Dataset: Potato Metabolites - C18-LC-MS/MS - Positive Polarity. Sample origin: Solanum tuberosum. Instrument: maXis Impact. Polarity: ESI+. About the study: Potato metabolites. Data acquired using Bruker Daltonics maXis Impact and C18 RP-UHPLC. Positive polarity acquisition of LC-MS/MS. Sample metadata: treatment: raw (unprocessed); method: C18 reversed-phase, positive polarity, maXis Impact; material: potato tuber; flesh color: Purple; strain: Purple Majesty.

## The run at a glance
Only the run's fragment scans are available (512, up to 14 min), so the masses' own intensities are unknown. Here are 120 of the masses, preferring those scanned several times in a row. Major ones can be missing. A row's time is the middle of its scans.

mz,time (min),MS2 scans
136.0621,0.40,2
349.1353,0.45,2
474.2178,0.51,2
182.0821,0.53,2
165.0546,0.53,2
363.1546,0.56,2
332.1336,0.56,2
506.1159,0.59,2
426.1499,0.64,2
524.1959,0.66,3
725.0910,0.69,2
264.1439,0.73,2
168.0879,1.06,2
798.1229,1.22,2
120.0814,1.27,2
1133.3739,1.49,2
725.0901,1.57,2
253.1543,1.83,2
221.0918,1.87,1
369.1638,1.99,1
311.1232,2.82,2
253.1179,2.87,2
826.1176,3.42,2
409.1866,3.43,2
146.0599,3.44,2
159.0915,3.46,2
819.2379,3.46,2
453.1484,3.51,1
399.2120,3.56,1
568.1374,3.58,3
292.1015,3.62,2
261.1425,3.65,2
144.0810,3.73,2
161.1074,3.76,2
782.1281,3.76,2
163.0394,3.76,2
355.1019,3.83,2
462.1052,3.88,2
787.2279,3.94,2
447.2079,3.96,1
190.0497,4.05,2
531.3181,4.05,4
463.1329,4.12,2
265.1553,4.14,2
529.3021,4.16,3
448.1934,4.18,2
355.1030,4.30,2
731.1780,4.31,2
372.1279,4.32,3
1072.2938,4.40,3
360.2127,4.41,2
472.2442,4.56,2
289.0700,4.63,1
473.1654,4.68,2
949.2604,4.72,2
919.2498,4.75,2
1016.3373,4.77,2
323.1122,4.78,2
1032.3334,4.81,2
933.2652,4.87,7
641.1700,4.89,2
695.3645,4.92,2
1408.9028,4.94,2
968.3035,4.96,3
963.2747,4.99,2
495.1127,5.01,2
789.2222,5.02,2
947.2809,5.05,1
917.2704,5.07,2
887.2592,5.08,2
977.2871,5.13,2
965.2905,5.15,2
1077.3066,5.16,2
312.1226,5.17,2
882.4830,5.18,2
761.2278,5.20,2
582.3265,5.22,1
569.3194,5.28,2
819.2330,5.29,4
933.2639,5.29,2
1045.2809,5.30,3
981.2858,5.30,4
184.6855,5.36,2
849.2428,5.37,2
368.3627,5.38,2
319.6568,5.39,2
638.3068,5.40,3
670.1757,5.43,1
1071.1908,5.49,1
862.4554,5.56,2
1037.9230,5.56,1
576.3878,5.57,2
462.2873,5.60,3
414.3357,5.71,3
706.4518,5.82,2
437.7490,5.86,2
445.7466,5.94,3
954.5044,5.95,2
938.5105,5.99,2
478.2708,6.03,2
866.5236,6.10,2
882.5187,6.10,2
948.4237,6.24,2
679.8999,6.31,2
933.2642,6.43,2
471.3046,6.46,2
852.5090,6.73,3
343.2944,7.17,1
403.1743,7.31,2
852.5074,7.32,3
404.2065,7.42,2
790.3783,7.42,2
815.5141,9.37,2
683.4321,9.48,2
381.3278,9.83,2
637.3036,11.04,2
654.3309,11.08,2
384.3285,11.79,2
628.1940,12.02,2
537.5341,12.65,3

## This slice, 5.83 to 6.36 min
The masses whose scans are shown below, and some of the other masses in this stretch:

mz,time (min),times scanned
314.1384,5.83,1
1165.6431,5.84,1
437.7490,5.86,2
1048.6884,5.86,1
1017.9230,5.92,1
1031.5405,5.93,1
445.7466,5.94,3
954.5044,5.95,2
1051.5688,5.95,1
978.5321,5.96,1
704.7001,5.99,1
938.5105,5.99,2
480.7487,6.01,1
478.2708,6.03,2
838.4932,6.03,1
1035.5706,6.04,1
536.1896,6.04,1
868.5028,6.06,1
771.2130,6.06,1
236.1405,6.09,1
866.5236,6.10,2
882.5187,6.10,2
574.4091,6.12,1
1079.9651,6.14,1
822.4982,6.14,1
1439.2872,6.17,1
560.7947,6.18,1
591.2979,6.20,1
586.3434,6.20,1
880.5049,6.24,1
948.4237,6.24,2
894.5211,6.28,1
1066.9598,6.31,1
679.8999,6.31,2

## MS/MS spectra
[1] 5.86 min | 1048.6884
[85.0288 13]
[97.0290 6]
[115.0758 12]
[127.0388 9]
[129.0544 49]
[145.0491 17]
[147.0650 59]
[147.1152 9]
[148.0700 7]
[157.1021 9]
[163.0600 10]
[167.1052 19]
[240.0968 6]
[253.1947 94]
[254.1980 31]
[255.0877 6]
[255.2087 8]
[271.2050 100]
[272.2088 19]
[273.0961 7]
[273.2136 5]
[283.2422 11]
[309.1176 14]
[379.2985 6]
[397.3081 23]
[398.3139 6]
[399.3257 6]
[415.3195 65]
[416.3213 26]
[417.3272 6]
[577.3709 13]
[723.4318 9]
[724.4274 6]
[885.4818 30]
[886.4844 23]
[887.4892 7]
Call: Low-mass fragments fit 157.1021 C12H13+, 115.0758 C6H11O2+, 97.0290 C5H5O2+, 85.0288 C4H5O2+.

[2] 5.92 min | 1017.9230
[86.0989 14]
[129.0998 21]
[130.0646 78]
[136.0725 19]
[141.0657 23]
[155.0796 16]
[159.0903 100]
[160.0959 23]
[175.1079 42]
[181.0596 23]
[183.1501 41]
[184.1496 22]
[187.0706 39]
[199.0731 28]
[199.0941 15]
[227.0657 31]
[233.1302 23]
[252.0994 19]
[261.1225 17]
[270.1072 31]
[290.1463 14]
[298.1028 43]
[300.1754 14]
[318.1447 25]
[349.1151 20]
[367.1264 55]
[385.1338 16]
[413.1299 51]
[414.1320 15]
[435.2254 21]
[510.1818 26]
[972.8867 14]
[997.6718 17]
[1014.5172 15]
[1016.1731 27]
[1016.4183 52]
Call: Low-mass fragments fit 141.0657 C6H9N2O2+, 130.0646 C9H8N+. Possible markers: 130.0646 (indole methylene).

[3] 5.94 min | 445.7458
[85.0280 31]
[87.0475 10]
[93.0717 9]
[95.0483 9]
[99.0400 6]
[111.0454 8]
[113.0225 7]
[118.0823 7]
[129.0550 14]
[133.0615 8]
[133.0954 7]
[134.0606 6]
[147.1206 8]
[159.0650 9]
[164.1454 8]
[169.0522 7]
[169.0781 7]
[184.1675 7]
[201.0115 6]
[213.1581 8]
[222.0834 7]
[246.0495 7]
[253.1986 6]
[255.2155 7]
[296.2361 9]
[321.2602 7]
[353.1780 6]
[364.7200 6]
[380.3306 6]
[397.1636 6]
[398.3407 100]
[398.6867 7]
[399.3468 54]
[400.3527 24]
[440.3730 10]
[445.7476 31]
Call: Low-mass fragments fit 129.0550 C6H9O3+, 113.0225 C5H5O3+, 85.0280 C4H5O2+.

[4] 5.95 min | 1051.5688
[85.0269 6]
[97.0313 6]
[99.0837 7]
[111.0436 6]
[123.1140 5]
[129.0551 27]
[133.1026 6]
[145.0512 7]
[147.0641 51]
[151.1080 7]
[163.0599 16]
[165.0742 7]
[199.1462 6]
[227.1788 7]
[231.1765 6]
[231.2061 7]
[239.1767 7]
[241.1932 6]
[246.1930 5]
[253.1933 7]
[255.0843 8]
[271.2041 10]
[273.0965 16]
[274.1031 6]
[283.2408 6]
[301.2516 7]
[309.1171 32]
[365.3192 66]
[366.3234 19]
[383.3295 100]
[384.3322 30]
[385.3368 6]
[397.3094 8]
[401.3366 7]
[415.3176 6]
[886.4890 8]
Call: C51H87O22+; most likely C51H86O22 as [M+H]+. No structure assigned. (p = 0.85). Class: Steroids and steroid derivatives.
Fragment ions:
  111.0436 C6H7O2+
  129.0551 C6H9O3+
  147.0641 C6H11O4+
  163.0599 C6H11O5+
  227.1788 C17H23+
  271.2041 C19H27O+
  273.0965 C12H17O7+
  283.2408 C21H31+
  301.2516 C21H33O+
  309.1171 C12H21O9+
  365.3192 C27H41+
  383.3295 C27H43O+
  397.3094 C27H41O2+

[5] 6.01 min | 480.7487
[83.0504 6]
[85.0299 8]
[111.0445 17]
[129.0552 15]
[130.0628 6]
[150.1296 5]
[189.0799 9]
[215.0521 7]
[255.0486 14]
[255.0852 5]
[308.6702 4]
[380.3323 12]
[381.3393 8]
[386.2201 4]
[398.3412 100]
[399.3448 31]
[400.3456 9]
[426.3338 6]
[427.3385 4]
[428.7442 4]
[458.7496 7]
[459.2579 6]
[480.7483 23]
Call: Low-mass fragments fit 129.0552 C6H9O3+, 111.0445 C6H7O2+.

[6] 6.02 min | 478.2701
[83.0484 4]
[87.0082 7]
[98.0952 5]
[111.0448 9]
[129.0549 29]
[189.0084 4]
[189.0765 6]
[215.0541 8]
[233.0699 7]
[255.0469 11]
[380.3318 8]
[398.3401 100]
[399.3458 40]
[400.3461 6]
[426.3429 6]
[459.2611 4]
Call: Low-mass fragments fit 129.0549 C6H9O3+, 111.0448 C6H7O2+, 87.0082 C3H3O3+.

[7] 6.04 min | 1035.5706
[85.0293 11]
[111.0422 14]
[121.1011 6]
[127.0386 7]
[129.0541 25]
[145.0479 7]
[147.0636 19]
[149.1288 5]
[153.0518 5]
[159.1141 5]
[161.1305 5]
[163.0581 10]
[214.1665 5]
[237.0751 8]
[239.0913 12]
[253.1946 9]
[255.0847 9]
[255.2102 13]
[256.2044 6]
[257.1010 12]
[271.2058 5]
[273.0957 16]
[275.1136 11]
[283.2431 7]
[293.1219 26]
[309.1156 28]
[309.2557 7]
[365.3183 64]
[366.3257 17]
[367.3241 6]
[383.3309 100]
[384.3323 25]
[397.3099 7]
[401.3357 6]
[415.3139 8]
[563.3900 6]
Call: C51H87O21+; most likely C51H86O21 as [M+H]+. No structure assigned. (p = 0.85). Class: Steroids and steroid derivatives.
Fragment ions:
  85.0293 C4H5O2+
  121.1011 C9H13+
  127.0386 C6H7O3+
  129.0541 C6H9O3+
  237.0751 C12H13O5+
  239.0913 C12H15O5+
  253.1946 C19H25+
  255.0847 C12H15O6+
  255.2102 C19H27+
  257.1010 C12H17O6+
  271.2058 C19H27O+
  273.0957 C12H17O7+
  275.1136 C12H19O7+
  283.2431 C21H31+
  293.1219 C12H21O8+
  309.2557 C23H33+
  365.3183 C27H41+
  366.3257 C27H42+•
  383.3309 C27H43O+
  397.3099 C27H41O2+
Chance of each structure for C51H86O21 [M+H]+:
  Spongiosides a, CC(C)CCC(O)C(C)C1C(OC2OC(CO)C(O)C(O)C2O)CC2C3CC=C4CC(OC5OC(CO)C(OC6OC(C)C(O)C(O)C6O)C(O)C5OC5OC(C)C(O)C(O)C5O)CCC4(C)C3CCC21C, p=16%
  other, p=84%

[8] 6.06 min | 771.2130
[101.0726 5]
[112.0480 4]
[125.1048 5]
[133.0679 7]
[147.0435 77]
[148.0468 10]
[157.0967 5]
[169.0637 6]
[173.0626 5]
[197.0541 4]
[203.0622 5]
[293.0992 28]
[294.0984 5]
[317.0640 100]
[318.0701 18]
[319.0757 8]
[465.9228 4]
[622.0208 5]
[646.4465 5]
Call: The ion is C37H39O18+. (p = 0.99). Class: Flavonoids.
Fragment ions:
  147.0435 C9H7O2+
  169.0637 C12H9O+
  317.0640 C16H13O7+

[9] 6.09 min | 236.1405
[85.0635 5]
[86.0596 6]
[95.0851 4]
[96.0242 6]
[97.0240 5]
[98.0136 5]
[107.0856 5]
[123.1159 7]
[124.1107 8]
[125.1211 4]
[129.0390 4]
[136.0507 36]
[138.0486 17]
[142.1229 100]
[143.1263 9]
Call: Low-mass fragments fit 142.1229 C8H16NO+, 86.0596 C4H8NO+.

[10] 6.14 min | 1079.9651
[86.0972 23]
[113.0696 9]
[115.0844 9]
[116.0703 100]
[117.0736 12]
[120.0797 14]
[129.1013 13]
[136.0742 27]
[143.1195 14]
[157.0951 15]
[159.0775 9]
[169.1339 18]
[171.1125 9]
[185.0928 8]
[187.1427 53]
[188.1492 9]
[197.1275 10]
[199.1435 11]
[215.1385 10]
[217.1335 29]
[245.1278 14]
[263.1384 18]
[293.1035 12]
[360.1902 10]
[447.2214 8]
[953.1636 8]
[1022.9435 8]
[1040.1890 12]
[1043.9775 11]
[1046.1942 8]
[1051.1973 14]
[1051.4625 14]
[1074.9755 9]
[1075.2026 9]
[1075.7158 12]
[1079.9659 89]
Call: Low-mass fragments fit 169.1339 C9H17N2O+, 116.0703 C5H10NO2+, 86.0972 C5H12N+. Possible markers: 86.0972 (leucine or isoleucine immonium).

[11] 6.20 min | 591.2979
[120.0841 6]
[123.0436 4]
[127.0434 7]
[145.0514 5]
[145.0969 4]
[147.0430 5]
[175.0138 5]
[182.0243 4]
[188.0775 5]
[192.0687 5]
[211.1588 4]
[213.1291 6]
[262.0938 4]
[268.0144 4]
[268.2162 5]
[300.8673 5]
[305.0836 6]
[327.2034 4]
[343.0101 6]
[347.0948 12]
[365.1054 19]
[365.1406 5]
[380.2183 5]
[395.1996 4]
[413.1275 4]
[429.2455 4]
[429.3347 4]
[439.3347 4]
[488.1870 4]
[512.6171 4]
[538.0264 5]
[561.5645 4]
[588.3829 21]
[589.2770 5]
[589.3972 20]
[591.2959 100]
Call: Ion formula probably C26H48NaO13+. Another ion of the same compound would help confirm this.

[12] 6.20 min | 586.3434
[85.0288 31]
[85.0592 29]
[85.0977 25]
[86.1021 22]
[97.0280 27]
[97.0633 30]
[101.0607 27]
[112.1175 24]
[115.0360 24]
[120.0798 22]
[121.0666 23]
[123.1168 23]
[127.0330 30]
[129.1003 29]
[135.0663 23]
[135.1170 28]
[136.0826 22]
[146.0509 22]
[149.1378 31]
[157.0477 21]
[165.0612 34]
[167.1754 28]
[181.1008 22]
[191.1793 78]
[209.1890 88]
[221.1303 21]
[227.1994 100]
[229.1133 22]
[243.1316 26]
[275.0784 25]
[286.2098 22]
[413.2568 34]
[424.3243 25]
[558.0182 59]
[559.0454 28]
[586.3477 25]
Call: Ion formula probably C26H52NO13+.

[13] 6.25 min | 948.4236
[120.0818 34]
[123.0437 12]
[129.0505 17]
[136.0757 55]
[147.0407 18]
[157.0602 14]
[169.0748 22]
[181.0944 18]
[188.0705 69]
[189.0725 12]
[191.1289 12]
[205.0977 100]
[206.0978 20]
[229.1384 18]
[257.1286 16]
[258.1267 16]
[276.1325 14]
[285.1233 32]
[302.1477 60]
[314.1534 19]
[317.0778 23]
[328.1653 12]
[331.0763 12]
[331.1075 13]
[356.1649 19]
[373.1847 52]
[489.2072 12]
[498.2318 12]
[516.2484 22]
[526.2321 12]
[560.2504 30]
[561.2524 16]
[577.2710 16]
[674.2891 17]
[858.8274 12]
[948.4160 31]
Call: Ion formula probably C49H58N9O11+. (p = 0.72).
Fragment ions:
  123.0437 C7H7O2+
  136.0757 C8H10NO+
  157.0602 C6H9N2O3+
  169.0748 C11H9N2+
  188.0705 C11H10NO2+
  205.0977 C11H13N2O2+
  257.1286 C15H17N2O2+
  285.1233 C16H17N2O3+
  328.1653 C18H22N3O3+
  948.4160 C49H58N9O11+ precursor

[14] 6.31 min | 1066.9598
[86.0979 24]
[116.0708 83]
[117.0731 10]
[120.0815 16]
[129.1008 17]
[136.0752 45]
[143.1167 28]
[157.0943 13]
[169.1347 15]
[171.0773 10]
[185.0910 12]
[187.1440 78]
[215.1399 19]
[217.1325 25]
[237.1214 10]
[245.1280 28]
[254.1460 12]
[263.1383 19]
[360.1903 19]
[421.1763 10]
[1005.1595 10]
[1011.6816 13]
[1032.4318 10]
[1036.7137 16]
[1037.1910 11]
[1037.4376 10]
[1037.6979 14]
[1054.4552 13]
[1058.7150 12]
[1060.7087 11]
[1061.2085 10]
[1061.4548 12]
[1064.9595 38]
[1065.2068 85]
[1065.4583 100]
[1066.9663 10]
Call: Low-mass fragments fit 120.0815 C8H10N+, 116.0708 C5H10NO2+. Possible markers: 120.0815 (phenylalanine immonium).

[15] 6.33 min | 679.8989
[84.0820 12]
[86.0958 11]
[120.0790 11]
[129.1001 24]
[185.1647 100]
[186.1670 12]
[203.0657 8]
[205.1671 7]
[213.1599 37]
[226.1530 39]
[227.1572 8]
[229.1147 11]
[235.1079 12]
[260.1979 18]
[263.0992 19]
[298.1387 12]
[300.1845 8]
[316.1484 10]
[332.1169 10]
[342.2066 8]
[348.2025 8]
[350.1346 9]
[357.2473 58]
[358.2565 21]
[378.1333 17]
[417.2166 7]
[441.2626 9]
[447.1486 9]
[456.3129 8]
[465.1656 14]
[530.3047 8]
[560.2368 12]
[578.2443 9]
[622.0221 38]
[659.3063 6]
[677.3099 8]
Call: Low-mass fragments fit 86.0958 C5H12N+.

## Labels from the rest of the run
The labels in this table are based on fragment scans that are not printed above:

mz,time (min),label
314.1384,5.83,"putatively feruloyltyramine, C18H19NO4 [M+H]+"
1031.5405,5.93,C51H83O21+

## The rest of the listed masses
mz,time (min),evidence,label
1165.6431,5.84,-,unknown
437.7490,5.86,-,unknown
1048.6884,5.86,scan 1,unknown
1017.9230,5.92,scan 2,unknown
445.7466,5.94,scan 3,unknown
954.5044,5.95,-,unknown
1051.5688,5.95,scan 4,probably C51H86O22 [M+H]+
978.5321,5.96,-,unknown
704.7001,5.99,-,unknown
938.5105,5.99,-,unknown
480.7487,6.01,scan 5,unknown
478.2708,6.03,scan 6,unknown
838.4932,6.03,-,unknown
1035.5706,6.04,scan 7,probably C51H86O21 [M+H]+
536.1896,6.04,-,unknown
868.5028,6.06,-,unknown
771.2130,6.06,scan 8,C37H39O18+
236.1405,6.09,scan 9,unknown
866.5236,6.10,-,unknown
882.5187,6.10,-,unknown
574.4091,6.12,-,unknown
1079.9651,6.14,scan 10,unknown
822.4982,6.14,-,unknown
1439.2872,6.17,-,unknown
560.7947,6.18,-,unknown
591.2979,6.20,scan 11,tentatively C26H48NaO13+
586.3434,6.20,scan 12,tentatively C26H52NO13+
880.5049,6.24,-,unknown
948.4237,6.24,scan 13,tentatively C49H58N9O11+
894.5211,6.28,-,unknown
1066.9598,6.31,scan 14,unknown
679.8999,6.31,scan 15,unknown